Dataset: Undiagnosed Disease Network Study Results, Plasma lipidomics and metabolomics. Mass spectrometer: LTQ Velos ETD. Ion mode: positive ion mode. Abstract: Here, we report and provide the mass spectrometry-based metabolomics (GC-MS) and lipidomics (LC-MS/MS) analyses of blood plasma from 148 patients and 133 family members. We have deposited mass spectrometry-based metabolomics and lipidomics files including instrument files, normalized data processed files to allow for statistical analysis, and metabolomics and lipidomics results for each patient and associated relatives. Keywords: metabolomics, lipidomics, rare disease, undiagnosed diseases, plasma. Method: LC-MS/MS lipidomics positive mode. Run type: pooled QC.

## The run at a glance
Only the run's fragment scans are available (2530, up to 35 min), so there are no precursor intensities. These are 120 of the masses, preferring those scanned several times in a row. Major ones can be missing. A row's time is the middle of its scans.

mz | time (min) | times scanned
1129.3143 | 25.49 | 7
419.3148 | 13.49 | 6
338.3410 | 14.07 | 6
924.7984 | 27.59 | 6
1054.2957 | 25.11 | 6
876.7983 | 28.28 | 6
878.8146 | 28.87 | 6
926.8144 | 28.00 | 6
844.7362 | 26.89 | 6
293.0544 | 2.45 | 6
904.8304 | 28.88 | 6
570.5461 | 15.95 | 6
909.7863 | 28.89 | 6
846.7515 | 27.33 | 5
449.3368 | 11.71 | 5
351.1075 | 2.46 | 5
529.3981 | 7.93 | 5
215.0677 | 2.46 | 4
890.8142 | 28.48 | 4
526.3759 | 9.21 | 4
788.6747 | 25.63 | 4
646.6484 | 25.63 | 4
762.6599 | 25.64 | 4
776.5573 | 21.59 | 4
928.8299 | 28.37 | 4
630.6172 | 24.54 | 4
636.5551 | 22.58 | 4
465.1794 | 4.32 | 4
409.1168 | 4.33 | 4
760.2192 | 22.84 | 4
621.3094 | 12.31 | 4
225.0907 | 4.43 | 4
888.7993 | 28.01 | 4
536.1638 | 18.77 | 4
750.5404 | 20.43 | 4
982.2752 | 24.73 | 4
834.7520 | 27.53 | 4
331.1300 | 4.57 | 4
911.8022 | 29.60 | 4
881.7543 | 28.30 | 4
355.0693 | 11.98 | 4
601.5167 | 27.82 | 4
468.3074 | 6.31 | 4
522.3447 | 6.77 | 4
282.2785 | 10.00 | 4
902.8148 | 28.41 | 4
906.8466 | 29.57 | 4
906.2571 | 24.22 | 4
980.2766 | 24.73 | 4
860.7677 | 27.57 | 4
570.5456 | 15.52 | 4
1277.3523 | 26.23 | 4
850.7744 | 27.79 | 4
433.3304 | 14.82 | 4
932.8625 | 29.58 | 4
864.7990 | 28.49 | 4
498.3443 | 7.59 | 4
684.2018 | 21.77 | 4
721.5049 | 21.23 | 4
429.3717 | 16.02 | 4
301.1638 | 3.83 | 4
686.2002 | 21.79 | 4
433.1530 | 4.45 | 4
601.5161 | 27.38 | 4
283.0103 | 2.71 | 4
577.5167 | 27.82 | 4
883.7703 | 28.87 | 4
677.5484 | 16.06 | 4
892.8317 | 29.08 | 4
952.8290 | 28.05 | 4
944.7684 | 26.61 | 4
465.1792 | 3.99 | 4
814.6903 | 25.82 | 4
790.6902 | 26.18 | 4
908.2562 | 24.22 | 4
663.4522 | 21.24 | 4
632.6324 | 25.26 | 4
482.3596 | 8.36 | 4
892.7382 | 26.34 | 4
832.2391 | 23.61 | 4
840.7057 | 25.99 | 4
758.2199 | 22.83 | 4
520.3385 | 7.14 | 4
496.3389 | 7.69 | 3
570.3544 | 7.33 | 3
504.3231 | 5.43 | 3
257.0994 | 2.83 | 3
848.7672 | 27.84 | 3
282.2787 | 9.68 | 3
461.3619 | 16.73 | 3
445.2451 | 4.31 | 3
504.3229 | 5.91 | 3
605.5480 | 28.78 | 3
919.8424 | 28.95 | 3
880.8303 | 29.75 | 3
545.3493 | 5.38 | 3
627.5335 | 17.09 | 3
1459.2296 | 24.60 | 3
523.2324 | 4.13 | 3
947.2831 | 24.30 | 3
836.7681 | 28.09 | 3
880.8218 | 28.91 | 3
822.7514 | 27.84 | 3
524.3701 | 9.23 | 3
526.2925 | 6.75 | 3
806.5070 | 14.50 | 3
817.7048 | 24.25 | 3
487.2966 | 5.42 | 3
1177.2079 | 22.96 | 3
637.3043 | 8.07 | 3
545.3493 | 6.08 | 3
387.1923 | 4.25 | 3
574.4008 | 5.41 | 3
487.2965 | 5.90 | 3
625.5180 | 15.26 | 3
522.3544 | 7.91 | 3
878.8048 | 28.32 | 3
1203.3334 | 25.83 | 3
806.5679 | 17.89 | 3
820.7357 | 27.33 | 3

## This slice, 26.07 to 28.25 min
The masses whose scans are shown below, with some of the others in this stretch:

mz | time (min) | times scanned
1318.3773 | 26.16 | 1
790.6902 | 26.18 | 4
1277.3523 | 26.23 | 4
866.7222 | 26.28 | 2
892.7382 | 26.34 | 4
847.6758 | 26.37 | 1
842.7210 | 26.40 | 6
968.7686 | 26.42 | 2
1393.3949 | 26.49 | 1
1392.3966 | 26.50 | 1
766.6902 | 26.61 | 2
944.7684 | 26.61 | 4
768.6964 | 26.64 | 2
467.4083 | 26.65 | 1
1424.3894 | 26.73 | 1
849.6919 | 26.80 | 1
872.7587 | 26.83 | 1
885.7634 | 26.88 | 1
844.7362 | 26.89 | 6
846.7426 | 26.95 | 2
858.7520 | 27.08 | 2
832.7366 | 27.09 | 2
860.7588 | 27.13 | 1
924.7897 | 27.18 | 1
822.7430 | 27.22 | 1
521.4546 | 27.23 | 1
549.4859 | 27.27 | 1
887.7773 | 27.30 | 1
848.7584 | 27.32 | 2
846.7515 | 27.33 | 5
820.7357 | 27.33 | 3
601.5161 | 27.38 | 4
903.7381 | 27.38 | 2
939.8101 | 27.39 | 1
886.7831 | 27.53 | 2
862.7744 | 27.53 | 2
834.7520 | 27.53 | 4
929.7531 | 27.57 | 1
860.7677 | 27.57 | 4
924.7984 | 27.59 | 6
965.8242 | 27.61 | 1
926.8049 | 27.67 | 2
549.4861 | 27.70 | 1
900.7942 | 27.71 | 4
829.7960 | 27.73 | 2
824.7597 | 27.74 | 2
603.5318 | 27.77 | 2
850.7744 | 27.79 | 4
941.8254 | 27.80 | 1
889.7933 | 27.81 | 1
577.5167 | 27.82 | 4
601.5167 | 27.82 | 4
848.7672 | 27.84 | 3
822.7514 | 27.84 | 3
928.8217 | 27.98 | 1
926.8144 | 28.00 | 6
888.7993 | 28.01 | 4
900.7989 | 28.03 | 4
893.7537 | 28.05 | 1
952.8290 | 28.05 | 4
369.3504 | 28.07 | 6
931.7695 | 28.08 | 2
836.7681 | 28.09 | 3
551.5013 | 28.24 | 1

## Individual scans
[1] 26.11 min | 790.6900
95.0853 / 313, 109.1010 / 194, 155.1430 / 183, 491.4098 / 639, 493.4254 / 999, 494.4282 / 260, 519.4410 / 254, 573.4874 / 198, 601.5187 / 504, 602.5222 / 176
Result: [M+NH4]+ of TG 46:3, C49H88O6 (rule-based lipid annotation).
Peaks: 95.0853 C7H11+; 109.1010 C8H13+; 155.1430 C10H19O+; 491.4098 C31H55O4+; 493.4254 C31H57O4+; 519.4410 C33H59O4+; 573.4874 C37H65O4+; 601.5187 C39H69O4+

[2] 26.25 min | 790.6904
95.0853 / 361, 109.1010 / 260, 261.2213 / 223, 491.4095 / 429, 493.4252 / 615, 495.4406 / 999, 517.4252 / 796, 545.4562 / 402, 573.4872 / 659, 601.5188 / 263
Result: [M+NH4]+ of TG 46:3, C49H88O6 (rule-based lipid annotation).
Peaks: 95.0853 C7H11+; 109.1010 C8H13+; 261.2213 C18H29O+; 491.4095 C31H55O4+; 493.4252 C31H57O4+; 495.4406 C31H59O4+; 517.4252 C33H57O4+; 545.4562 C35H61O4+; 573.4872 C37H65O4+; 601.5188 C39H69O4+

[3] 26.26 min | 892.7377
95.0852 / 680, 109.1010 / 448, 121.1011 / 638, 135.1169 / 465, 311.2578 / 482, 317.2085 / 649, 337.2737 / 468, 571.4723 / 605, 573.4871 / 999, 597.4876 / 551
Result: [M+NH4]+ of TG 54:8, C57H94O6 (rule-based lipid annotation).
Peaks: 95.0852 C7H11+; 109.1010 C8H13+; 121.1011 C9H13+; 135.1169 C10H15+; 311.2578 C19H35O3+; 337.2737 C21H37O3+; 571.4723 C37H63O4+; 573.4871 C37H65O4+; 597.4876 C39H65O4+

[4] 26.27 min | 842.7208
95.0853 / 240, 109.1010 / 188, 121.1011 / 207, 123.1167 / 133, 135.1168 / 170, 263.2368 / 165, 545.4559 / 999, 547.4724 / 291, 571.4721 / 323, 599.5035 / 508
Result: Lipid: TG 50:5 (C53H92O6, [M+NH4]+). Only the total of carbons and double bonds is known.
Peaks: 95.0853 C7H11+; 109.1010 C8H13+; 121.1011 C9H13+; 123.1167 C9H15+; 135.1168 C10H15+; 263.2368 C18H31O+; 545.4559 C35H61O4+; 547.4724 C35H63O4+; 571.4721 C37H63O4+; 599.5035 C39H67O4+

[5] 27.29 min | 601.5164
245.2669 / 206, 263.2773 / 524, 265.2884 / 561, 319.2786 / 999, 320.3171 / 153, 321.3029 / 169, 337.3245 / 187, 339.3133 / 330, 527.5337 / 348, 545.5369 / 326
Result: Tentative composition C39H69O4+. A better scan would help confirm this.

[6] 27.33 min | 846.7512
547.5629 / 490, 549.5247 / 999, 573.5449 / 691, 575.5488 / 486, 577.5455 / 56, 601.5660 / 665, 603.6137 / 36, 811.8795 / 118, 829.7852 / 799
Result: Tentative composition C53H100NO6+.

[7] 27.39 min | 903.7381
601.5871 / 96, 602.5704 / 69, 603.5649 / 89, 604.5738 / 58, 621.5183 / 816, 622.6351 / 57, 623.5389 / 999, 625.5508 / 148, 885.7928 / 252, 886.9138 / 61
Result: C57H100NaO6+; most likely C57H100O6 as [M+Na]+. No structure assigned. Estimated probability 0.92. Likely class: Glycerolipids. A better scan would help confirm this.
Peaks: 601.5871 C39H78NaO2+; 625.5508 C40H74NaO3+

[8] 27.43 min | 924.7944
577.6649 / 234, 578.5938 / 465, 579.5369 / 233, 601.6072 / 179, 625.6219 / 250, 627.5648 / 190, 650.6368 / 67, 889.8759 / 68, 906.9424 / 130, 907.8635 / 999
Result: Tentative composition C59H106NO6+. A better scan would help confirm this. Much of the strong signal is not assigned to this ion.

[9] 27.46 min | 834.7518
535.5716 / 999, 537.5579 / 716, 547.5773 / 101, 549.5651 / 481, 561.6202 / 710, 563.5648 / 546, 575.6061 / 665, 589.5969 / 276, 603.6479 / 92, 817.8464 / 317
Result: Tentative composition C52H100NO6+.

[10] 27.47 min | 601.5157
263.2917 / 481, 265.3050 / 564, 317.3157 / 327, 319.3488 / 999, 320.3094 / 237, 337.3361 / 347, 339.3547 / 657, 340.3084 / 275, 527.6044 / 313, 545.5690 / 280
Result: Tentative composition C39H69O4+. A better scan would help confirm this.

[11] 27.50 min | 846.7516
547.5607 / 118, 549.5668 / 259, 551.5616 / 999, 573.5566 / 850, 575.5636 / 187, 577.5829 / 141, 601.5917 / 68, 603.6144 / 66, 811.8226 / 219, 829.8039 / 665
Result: The ion is C53H100NO6+. A better scan would help confirm this.

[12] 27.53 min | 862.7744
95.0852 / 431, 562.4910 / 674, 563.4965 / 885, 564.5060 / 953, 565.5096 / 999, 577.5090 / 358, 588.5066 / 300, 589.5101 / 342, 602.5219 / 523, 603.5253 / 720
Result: Tentative composition C54H102NO6+. The selected precursor is its M+2 isotope peak.

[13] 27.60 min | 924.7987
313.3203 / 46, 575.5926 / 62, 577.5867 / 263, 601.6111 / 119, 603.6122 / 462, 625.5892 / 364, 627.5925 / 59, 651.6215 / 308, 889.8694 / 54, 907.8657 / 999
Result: Tentative composition C59H106NO6+. A better scan would help confirm this.

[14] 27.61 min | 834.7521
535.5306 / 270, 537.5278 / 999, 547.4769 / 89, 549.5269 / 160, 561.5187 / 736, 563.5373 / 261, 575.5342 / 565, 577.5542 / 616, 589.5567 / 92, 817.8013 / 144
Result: Tentative composition C52H100NO6+.

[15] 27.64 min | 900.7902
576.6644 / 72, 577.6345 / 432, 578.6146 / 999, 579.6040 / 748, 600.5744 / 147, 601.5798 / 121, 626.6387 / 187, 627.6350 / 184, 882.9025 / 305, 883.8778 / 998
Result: Tentative composition C57H104NO6+. The selected precursor is its M+2 isotope peak.

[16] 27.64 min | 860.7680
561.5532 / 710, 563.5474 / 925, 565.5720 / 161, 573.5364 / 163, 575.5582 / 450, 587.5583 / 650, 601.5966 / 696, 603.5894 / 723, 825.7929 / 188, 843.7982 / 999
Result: Tentative composition C54H102NO6+.

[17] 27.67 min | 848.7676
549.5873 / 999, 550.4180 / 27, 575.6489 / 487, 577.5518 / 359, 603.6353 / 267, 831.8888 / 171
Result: Tentative composition C53H102NO6+. A better scan would help confirm this.

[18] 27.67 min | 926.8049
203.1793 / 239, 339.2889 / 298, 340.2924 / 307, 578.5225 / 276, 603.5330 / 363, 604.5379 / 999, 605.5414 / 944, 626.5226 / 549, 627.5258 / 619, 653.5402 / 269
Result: The ion is C59H106NO6+. The selected precursor is its M+2 isotope peak.

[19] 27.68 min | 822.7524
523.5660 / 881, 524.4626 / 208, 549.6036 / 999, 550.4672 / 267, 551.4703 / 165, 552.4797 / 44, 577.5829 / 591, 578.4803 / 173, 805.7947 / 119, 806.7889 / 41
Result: Tentative composition C51H100NO6+. A better scan would help confirm this.

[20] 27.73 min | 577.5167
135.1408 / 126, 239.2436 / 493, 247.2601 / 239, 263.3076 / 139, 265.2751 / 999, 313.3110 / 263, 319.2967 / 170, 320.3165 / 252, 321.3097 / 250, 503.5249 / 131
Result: The ion is C37H69O4+. A better scan would help confirm this.

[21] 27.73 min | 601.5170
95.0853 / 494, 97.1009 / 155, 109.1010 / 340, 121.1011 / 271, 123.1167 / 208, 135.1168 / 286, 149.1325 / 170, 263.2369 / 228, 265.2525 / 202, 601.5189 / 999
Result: Tentative composition C39H69O4+. Estimated probability 0.85.
Peaks: 95.0853 C7H11+; 97.1009 C7H13+; 109.1010 C8H13+; 121.1011 C9H13+; 123.1167 C9H15+; 135.1168 C10H15+; 149.1325 C11H17+; 263.2369 C18H31O+; 265.2525 C18H33O+; 601.5189 C39H69O4+ (precursor)

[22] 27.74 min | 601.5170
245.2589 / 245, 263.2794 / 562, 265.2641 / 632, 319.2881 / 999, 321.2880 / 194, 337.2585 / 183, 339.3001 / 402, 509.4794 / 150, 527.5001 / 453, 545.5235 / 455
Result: Tentative composition C39H69O4+. A better scan would help confirm this.

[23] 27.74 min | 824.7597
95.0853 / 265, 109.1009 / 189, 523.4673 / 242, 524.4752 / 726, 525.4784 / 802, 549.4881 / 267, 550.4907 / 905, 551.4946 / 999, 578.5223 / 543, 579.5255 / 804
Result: Tentative composition C51H100NO6+. The selected precursor is its M+2 isotope peak.

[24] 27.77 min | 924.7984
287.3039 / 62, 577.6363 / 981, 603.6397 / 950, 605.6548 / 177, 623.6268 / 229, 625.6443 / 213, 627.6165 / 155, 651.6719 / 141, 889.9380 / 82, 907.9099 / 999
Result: Tentative composition C59H106NO6+.

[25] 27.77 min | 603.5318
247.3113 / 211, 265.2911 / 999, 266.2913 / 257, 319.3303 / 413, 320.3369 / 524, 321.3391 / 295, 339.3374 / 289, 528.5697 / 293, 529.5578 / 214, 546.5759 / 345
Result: The ion is C39H71O4+. A better scan would help confirm this.

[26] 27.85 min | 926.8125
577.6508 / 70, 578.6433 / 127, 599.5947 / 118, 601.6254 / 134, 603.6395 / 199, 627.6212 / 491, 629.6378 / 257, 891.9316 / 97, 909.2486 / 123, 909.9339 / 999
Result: The ion is C59H108NO6+. A better scan would help confirm this.

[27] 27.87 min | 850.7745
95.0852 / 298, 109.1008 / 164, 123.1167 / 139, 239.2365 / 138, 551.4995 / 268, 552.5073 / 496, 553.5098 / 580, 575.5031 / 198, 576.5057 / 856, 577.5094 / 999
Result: The ion is C53H102NO6+. The selected precursor is its M+2 isotope peak.

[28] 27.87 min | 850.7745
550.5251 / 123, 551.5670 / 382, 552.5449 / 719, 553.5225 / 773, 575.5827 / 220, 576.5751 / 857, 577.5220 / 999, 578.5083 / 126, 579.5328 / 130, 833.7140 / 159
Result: The ion is C53H102NO6+. The selected precursor is its M+2 isotope peak.

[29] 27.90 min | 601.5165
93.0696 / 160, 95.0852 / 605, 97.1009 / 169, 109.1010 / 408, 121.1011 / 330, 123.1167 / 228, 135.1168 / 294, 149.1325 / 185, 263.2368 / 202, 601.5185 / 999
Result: C39H69O4+; most likely C39H70O5 as [M+H-H2O]+. No structure assigned. Estimated probability 0.85.
Peaks: 93.0696 C7H9+; 95.0852 C7H11+; 97.1009 C7H13+; 109.1010 C8H13+; 121.1011 C9H13+; 123.1167 C9H15+; 135.1168 C10H15+; 149.1325 C11H17+; 263.2368 C18H31O+; 601.5185 C39H69O4+ (precursor)

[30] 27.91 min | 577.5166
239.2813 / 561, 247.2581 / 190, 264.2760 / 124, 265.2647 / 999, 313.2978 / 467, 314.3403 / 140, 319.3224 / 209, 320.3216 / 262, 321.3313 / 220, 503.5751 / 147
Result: The ion is C37H69O4+. A better scan would help confirm this.

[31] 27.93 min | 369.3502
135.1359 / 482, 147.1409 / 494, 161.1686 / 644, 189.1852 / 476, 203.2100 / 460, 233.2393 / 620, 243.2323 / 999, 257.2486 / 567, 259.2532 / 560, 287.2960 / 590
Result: Tentative composition C27H45+. A better scan would help confirm this. Much of the strong signal is not assigned to this ion.

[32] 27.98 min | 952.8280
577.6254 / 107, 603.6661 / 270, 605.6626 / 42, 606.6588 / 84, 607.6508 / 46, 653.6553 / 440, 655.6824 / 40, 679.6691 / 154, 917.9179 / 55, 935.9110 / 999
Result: The ion is C61H110NO6+. A better scan would help confirm this. Much of the strong signal is not assigned to this ion.

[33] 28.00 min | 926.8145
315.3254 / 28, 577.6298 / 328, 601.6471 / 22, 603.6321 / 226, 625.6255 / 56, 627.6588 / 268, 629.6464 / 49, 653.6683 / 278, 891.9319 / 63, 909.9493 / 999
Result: The ion is C59H108NO6+. A better scan would help confirm this.

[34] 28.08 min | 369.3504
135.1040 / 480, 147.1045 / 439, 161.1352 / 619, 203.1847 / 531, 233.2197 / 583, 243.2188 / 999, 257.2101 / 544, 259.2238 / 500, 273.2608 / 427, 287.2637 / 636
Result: Tentative composition C27H45+. A better scan would help confirm this. Much of the strong signal is not assigned to this ion.

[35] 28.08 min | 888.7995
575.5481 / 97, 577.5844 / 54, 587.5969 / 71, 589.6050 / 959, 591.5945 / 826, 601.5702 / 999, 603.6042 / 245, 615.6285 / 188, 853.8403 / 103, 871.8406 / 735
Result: Tentative composition C56H106NO6+.

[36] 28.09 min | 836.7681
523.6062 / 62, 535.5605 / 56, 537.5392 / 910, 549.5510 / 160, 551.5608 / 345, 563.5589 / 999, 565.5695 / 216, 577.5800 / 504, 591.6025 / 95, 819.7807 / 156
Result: Tentative composition C52H102NO6+. A better scan would help confirm this.

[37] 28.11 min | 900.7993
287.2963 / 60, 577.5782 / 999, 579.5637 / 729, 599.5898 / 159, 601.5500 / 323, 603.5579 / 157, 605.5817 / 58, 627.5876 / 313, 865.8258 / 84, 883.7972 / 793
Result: Tentative composition C57H106NO6+. Estimated probability 0.89.
Peaks: 603.5579 C39H73NO3+•; 883.7972 C57H105NO5+•

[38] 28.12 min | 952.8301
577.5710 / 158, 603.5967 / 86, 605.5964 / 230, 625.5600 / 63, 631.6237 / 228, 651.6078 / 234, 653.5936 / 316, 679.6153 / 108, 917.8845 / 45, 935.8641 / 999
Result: Tentative composition C61H110NO6+.

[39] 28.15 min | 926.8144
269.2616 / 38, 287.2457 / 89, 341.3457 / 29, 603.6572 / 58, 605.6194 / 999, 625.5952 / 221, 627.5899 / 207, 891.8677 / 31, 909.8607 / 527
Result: Tentative composition C59H108NO6+.

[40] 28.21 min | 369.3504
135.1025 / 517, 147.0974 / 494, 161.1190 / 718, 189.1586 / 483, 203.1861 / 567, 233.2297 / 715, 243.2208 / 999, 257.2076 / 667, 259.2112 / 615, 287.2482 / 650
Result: Tentative composition C27H45+. A better scan would help confirm this. Much of the strong signal is not assigned to this ion.

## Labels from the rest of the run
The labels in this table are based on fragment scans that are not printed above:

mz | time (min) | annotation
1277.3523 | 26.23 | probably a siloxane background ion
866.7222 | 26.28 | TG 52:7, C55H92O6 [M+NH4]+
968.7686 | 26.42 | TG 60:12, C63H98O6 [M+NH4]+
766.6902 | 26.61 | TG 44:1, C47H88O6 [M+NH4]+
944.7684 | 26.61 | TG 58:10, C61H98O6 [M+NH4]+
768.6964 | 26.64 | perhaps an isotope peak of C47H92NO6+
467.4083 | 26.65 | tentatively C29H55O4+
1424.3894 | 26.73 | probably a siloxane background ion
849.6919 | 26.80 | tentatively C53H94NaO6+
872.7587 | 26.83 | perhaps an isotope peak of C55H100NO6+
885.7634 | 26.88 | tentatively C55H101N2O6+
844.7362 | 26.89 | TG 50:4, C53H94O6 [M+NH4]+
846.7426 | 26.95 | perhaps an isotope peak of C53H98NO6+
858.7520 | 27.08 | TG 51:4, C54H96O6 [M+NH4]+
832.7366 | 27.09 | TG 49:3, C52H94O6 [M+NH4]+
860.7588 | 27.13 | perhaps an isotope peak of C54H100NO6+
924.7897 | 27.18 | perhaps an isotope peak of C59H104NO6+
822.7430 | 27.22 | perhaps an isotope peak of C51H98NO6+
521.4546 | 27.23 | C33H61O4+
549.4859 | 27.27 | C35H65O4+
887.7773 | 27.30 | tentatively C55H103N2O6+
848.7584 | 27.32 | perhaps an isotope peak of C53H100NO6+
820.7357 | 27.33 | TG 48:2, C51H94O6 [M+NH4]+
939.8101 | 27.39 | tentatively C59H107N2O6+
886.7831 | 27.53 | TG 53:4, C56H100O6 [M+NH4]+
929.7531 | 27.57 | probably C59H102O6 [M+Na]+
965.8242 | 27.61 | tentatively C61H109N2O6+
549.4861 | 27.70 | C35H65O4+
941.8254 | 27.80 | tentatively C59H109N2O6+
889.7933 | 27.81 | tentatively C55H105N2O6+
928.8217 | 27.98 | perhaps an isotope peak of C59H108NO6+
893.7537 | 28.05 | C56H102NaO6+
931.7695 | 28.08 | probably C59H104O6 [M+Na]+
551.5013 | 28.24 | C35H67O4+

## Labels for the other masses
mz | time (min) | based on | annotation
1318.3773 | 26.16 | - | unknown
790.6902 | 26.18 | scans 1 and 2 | TG 46:3, C49H88O6 [M+NH4]+
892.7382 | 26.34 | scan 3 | TG 54:8, C57H94O6 [M+NH4]+
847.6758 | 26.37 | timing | probably [M+Na]+ of the molecule that gives 842.7210 (TG 50:5)
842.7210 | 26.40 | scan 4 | TG 50:5, C53H92O6 [M+NH4]+
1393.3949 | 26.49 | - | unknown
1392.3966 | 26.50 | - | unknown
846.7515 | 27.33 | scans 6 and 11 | tentatively C53H100NO6+
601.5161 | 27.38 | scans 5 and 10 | tentatively C39H69O4+
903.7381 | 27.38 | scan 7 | probably C57H100O6 [M+Na]+
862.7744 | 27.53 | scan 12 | perhaps an isotope peak of C54H102NO6+
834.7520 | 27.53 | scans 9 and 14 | tentatively C52H100NO6+
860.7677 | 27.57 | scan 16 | tentatively C54H102NO6+
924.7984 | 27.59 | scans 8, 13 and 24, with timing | probably [M+NH4]+ of the molecule that gives 929.7531 (C59H102O6)
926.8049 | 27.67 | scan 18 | perhaps an isotope peak of C59H106NO6+
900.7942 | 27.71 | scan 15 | perhaps an isotope peak of C57H104NO6+
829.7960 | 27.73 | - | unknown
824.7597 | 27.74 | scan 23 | perhaps an isotope peak of C51H100NO6+
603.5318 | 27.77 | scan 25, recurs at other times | probably C39H71O4+ (perhaps background, or a peak's tail)
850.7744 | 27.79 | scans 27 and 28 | perhaps an isotope peak of C53H102NO6+
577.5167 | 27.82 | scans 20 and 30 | probably C37H69O4+
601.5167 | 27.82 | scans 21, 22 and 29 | probably C39H70O5 [M+H-H2O]+
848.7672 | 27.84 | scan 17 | tentatively C53H102NO6+
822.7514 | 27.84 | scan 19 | tentatively C51H100NO6+
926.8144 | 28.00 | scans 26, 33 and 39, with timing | probably [M+NH4]+ of the molecule that gives 931.7695 (C59H104O6)
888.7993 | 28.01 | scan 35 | tentatively C56H106NO6+
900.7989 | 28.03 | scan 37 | tentatively C57H106NO6+
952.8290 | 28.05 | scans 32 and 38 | probably C61H110NO6+ (the spectrum may be mixed)
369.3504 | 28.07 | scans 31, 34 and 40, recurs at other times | tentatively C27H45+ (the spectrum may be mixed) (perhaps background, or a peak's tail)
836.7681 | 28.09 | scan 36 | tentatively C52H102NO6+

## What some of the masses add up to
- At 26.40 min, 2 masses probably come from one molecule, TG 50:5 (C53H92O6): 842.7210 [M+NH4]+ and 847.6758 [M+Na]+.
- At 27.57 min, 2 masses probably come from one molecule, C59H102O6: 929.7531 [M+Na]+ and 924.7984 [M+NH4]+.
- At 28.08 min, 2 masses probably come from one molecule, C59H104O6: 931.7695 [M+Na]+ and 926.8144 [M+NH4]+.